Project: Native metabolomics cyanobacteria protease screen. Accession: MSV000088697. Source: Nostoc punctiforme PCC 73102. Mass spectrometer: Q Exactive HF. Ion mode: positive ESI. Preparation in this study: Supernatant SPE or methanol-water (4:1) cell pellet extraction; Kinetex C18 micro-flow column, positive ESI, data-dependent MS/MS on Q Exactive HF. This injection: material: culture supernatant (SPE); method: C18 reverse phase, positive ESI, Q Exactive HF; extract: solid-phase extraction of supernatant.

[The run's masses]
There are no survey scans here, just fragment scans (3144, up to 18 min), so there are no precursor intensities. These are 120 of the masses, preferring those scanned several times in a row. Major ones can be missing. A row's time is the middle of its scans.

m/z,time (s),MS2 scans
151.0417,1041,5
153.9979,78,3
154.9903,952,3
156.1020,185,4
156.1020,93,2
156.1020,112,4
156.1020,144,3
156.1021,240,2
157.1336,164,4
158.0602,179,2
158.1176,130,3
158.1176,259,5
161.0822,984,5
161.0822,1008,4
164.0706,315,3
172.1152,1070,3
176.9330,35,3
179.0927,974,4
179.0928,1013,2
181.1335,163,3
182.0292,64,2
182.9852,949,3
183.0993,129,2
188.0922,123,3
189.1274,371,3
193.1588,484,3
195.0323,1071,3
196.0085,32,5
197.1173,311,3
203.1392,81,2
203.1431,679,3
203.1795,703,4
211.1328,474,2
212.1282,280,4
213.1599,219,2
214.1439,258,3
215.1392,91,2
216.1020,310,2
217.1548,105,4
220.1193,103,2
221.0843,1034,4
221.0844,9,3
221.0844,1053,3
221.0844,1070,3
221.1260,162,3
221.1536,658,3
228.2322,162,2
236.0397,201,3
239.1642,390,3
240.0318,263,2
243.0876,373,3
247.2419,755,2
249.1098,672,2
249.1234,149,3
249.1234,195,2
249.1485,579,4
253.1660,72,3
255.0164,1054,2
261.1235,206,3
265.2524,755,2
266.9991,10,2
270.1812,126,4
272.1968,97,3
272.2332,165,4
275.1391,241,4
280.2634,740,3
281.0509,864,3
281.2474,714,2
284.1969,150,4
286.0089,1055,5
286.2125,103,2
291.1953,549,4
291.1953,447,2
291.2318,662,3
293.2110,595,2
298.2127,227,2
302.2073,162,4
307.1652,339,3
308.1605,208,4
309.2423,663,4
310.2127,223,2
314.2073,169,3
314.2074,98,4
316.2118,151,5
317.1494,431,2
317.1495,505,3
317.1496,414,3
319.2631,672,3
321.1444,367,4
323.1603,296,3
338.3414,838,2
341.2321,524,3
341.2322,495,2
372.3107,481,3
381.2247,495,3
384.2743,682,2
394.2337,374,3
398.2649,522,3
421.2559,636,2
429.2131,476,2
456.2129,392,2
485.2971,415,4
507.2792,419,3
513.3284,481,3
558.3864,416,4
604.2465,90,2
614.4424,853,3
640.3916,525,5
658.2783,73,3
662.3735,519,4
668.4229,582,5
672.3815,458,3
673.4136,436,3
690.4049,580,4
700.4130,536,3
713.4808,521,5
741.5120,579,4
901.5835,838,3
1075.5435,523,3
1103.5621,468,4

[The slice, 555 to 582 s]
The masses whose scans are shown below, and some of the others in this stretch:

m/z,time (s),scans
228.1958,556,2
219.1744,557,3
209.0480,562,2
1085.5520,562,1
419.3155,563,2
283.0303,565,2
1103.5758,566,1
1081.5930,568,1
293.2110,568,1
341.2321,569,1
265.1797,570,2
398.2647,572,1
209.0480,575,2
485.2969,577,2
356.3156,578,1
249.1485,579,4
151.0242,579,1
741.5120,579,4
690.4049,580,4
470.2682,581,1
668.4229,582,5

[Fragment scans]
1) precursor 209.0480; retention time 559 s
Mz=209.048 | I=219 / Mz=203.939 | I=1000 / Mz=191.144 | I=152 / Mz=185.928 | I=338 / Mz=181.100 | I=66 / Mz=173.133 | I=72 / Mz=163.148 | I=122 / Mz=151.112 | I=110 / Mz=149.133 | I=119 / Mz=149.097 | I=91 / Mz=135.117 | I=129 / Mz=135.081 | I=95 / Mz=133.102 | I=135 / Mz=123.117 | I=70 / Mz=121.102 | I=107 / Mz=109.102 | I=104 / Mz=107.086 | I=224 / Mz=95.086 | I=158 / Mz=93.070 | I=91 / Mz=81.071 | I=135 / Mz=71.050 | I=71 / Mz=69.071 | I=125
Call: Reads as inorganic or metal-containing ion. This scan alone may not settle the call.

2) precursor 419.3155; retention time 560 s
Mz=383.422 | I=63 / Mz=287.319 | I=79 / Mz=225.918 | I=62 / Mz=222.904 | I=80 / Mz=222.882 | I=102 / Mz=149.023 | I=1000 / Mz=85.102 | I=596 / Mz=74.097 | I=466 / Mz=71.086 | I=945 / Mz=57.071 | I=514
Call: Small ions: 149.023 C8H5O3+, 85.102 C6H13+. No formula scored well. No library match.

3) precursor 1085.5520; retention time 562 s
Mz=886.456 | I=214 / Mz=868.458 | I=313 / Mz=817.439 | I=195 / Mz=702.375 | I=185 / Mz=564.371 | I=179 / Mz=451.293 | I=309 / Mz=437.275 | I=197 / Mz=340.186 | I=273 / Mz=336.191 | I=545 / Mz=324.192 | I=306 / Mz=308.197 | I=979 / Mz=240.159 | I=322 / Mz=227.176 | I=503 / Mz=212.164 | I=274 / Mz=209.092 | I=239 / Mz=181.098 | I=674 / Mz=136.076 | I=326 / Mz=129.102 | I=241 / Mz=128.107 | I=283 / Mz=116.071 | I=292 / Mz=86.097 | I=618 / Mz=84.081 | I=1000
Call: Small ions: 136.076 C8H10NO+, 129.102 C6H13N2O+, 128.107 C7H14NO+, 116.071 C5H10NO2+, 86.097 C5H12N+, 84.081 C5H10N+. No formula scored well. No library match.

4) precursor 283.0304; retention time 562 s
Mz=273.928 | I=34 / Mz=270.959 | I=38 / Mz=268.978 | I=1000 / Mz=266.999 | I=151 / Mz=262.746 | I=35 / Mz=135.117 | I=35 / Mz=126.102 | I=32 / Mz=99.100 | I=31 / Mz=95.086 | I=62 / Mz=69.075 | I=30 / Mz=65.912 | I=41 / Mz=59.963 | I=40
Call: Reads as inorganic or metal-containing ion.

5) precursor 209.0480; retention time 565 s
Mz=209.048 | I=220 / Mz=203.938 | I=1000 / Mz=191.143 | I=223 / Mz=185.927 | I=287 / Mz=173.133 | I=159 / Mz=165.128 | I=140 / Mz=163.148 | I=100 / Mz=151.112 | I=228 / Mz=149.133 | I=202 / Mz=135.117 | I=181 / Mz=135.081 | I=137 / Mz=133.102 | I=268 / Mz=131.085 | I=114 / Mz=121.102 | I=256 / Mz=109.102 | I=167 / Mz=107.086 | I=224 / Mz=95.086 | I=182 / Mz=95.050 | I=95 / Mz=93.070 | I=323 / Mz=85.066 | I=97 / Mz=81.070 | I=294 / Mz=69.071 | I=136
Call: Reads as inorganic or metal-containing ion. This scan alone may not settle the call.

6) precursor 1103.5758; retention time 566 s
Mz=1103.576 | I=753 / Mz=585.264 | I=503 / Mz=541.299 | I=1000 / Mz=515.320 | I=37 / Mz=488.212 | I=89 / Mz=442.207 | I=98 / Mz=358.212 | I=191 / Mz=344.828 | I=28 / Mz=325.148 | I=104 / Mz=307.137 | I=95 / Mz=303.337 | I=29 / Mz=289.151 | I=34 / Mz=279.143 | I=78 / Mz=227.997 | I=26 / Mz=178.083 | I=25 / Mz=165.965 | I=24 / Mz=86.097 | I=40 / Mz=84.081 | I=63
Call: The ion is C53H80N10NaO14+. Another ion of the same compound would help confirm this. Some main peaks are unassigned, so the spectrum may be mixed.

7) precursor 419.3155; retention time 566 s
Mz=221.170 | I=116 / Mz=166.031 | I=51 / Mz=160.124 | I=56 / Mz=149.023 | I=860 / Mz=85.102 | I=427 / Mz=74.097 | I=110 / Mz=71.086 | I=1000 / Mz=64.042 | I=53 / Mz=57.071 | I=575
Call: Small ions: 85.102 C6H13+, 71.086 C5H11+. No formula scored well. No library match.

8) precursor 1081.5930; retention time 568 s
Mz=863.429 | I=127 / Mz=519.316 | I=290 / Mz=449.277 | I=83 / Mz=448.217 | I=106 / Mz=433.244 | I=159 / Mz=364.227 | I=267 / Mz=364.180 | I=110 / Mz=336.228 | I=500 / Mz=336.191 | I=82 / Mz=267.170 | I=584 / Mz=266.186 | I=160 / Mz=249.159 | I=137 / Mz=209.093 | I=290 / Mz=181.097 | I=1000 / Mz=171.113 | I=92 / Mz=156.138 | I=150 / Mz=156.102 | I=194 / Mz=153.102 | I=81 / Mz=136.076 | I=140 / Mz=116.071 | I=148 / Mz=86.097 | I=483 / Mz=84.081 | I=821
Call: Likely nostopeptolide A1, CCCC(=O)NC(C(=O)NC1COC(=O)C2CCCN2C(=O)C(Cc2ccc(O)cc2)NC(=O)C(CC(N)=O)NC(=O)CNC(=O)C(CC(C)C)NC(=O)CC(=O)C(CC(C)C)NC(=O)C2CC(C)CN2C1=O)C(C)CC or a close isomer (C53H80N10O14, [M+H]+). Class: Peptidomimetics.
Fragment ions:
863.429: C38H59N10O13+
448.217: C16H30N7O8+
364.227: C24H30NO2+
364.180: C8H26N7O9+
336.228: C18H30N3O3+
267.170: C12H21N5O2+•
266.186: C12H22N6O+•
249.159: C12H19N5O+•
209.093: C10H13N2O3+
181.097: C9H13N2O2+
171.113: C8H15N2O2+
156.138: C9H18NO+
156.102: C8H14NO2+
153.102: C8H13N2O+
136.076: C8H10NO+
116.071: C5H10NO2+
86.097: C5H12N+
84.081: C5H10N+

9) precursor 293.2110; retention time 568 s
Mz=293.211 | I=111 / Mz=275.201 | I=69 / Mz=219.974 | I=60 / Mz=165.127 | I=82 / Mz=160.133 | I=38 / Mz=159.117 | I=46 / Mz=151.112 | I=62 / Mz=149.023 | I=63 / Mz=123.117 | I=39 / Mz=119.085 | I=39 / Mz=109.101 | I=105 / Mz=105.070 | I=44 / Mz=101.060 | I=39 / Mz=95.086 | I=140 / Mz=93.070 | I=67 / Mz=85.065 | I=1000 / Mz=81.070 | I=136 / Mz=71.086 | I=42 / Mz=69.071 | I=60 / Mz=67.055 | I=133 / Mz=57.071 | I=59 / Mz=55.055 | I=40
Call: The ion is C18H29O3+.
Fragment ions:
293.211: C18H29O3+ precursor
275.201: C18H27O2+ (loss of H2O)
165.127: C11H17O+
159.117: C12H15+
151.112: C10H15O+
109.101: C8H13+
105.070: C8H9+
95.086: C7H11+
93.070: C7H9+
85.065: C5H9O+
81.070: C6H9+
71.086: C5H11+
69.071: C5H9+
67.055: C5H7+
57.071: C4H9+

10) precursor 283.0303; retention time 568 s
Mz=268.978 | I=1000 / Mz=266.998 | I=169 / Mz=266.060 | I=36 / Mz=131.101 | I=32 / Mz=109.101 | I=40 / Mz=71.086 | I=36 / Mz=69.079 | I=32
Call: Reads as inorganic or metal-containing ion. This scan alone may not settle the call.

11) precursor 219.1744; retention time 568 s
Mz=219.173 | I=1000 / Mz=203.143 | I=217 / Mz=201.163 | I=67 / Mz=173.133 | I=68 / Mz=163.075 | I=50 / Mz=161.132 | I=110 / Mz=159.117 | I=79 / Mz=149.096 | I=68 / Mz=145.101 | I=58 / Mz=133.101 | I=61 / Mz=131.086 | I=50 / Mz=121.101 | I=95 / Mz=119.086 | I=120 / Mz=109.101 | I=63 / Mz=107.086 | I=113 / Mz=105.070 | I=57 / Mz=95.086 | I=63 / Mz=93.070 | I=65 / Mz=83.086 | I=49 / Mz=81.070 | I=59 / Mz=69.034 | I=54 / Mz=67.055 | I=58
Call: Neutral losses: H2O to 201.163, C2H6O to 173.133. Small ions: 173.133 C13H17+, 159.117 C12H15+, 149.096 C10H13O+, 133.101 C10H13+, 131.086 C10H11+, 119.086 C9H11+, 109.101 C8H13+, 107.086 C8H11+, 105.070 C8H9+, 95.086 C7H11+, 93.070 C7H9+, 83.086 C6H11+, 81.070 C6H9+, 69.034 C4H5O+, 67.055 C5H7+. No formula scored well. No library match.

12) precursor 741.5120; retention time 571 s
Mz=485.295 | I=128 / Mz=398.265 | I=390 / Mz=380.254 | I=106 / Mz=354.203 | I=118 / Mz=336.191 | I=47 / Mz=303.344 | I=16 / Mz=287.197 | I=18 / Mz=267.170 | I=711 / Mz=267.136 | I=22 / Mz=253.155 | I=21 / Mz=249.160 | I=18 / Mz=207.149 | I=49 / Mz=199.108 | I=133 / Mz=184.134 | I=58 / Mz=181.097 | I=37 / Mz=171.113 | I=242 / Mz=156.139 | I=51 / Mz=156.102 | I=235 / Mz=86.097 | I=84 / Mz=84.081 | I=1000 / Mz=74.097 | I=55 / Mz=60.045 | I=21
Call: Small ions: 171.113 C8H15N2O2+, 156.139 C9H18NO+, 156.102 C8H14NO2+, 86.097 C5H12N+, 84.081 C5H10N+, 74.097 C4H12N+. Ranked ion formulas (unconfirmed): C37H69N6O9+ 0.21. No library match.

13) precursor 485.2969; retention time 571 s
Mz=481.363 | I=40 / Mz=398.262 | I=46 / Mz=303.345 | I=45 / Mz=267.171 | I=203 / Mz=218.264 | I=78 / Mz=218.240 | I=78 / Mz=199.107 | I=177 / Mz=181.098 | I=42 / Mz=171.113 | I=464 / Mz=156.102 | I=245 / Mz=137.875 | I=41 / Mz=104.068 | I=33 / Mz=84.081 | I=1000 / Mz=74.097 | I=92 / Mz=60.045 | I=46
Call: Small ions: 171.113 C8H15N2O2+, 156.102 C8H14NO2+, 84.081 C5H10N+, 74.097 C4H12N+. Ranked ion formulas (unconfirmed): C23H41N4O7+ 0.09. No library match.

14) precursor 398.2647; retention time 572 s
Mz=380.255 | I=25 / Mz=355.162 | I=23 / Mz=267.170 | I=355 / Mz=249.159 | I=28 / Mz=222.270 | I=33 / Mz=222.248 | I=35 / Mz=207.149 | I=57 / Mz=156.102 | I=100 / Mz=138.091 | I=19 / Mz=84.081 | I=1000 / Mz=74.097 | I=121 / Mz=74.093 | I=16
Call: Ion formula probably C20H36N3O5+.
Fragment ions:
207.149: C12H19N2O+
156.102: C8H14NO2+
84.081: C5H10N+
74.097: C4H12N+

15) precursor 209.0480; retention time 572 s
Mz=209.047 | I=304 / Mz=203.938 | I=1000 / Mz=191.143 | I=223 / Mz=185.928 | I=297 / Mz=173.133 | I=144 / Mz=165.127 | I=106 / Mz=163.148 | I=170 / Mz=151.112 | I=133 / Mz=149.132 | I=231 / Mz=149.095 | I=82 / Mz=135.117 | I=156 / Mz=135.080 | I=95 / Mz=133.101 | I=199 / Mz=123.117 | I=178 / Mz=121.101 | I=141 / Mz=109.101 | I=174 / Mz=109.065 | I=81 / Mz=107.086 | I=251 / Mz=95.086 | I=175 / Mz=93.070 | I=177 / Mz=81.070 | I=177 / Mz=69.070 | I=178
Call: Reads as inorganic or metal-containing ion. This scan alone may not settle the call.

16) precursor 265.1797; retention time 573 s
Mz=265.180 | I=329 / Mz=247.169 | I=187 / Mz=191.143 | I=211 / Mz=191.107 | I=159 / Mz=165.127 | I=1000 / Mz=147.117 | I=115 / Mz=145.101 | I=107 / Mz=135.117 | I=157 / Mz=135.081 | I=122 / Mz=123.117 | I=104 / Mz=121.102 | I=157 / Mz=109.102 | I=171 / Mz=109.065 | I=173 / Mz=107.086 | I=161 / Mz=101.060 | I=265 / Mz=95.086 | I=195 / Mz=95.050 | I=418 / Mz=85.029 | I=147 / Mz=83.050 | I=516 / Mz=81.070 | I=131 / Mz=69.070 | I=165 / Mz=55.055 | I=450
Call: The ion is C16H25O3+.
Fragment ions:
265.180: C16H25O3+ precursor
247.169: C16H23O2+ (loss of H2O)
191.143: C13H19O+ (loss of C3H6O2)
191.107: C12H15O2+ (loss of C4H10O)
165.127: C11H17O+
147.117: C11H15+
145.101: C11H13+
135.117: C10H15+
135.081: C9H11O+
123.117: C9H15+
121.102: C9H13+
109.102: C8H13+
109.065: C7H9O+
107.086: C8H11+
101.060: C5H9O2+
95.086: C7H11+
95.050: C6H7O+
85.029: C4H5O2+
83.050: C5H7O+
81.070: C6H9+
69.070: C5H9+
55.055: C4H7+

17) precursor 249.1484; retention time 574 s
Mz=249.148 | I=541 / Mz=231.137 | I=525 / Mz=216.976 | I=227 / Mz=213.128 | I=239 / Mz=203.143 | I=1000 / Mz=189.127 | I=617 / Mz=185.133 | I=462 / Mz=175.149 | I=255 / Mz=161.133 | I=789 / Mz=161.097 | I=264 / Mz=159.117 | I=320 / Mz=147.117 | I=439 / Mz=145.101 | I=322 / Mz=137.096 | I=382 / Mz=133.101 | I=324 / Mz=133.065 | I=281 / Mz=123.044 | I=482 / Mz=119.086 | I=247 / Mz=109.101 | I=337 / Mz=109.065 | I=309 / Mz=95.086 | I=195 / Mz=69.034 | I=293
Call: C15H21O3+; most likely C15H20O3 as [M+H]+. No structure assigned. Class: Prenol lipids.
Fragment ions:
249.148: C15H21O3+ precursor
213.128: C15H17O+ (loss of 2 H2O)
203.143: C14H19O+ (loss of CH2O2)
189.127: C13H17O+ (loss of C2H4O2)
185.133: C14H17+ (loss of CH2O2 + H2O)
175.149: C13H19+ (loss of C2H2O3)
161.133: C12H17+ (loss of C3H4O3)
161.097: C11H13O+ (loss of C4H8O2)
159.117: C12H15+ (loss of C3H6O3)
147.117: C11H15+
145.101: C11H13+
137.096: C9H13O+
133.101: C10H13+
133.065: C9H9O+
123.044: C7H7O2+
119.086: C9H11+
109.101: C8H13+
109.065: C7H9O+
95.086: C7H11+
69.034: C4H5O+

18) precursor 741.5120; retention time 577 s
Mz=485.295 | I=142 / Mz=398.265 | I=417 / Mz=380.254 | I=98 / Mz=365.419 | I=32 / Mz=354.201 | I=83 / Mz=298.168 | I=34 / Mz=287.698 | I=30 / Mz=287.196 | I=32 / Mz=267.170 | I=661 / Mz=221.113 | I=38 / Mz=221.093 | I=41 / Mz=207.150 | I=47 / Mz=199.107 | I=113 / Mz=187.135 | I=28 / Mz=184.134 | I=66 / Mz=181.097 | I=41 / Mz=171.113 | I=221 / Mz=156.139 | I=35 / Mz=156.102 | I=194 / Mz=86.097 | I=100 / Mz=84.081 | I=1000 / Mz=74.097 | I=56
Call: Small ions: 156.102 C8H14NO2+, 86.097 C5H12N+, 84.081 C5H10N+, 74.097 C4H12N+. No formula scored well. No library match.

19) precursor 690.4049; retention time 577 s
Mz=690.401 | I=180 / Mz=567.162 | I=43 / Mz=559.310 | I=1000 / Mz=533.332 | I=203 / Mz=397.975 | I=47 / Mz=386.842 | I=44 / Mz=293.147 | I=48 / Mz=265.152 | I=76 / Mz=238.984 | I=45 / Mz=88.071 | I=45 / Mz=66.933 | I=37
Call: No formula scored well. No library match.

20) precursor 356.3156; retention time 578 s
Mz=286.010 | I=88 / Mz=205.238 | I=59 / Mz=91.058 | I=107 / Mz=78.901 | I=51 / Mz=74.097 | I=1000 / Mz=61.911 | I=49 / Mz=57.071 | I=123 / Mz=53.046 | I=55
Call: The ion is C21H42NO3+.
Fragment ions:
74.097: C4H12N+
57.071: C4H9+

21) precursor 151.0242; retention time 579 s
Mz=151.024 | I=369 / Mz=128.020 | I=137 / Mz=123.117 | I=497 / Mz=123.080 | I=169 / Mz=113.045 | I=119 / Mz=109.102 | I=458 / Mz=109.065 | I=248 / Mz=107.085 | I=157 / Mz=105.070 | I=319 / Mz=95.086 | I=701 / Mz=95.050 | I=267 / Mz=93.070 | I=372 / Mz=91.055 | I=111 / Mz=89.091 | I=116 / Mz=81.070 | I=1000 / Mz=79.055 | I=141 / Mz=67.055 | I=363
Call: No formula scored well. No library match.

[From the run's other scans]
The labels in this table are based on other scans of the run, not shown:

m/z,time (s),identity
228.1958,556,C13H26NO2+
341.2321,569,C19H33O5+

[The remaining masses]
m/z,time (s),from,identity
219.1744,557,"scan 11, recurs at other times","unassigned (perhaps background, or a peak's tail)"
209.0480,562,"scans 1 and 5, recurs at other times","probably an inorganic or metal-containing ion (perhaps background, or a peak's tail)"
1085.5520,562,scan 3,unassigned
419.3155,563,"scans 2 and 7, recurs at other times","unassigned (perhaps background, or a peak's tail)"
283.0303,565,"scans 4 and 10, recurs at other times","probably an inorganic or metal-containing ion (perhaps background, or a peak's tail)"
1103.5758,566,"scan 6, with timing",probably [M+Na]+ of the molecule that gives 1081.5930 (likely nostopeptolide A1 or an isomer)
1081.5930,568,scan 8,"likely nostopeptolide A1 or an isomer, C53H80N10O14 [M+H]+"
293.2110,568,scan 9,C18H29O3+
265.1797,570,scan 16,C16H25O3+
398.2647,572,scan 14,tentatively C20H36N3O5+
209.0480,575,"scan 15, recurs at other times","probably an inorganic or metal-containing ion (perhaps background, or a peak's tail)"
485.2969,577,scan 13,unassigned
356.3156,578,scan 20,C21H42NO3+
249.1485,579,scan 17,probably C15H20O3 [M+H]+
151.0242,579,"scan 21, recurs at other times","unassigned (perhaps background, or a peak's tail)"
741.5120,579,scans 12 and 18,unassigned
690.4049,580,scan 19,unassigned
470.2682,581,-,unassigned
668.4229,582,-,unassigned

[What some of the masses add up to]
- At 568 s, 2 masses probably come from one molecule, likely nostopeptolide A1 or an isomer (C53H80N10O14): 1081.5930 [M+H]+ and 1103.5758 [M+Na]+.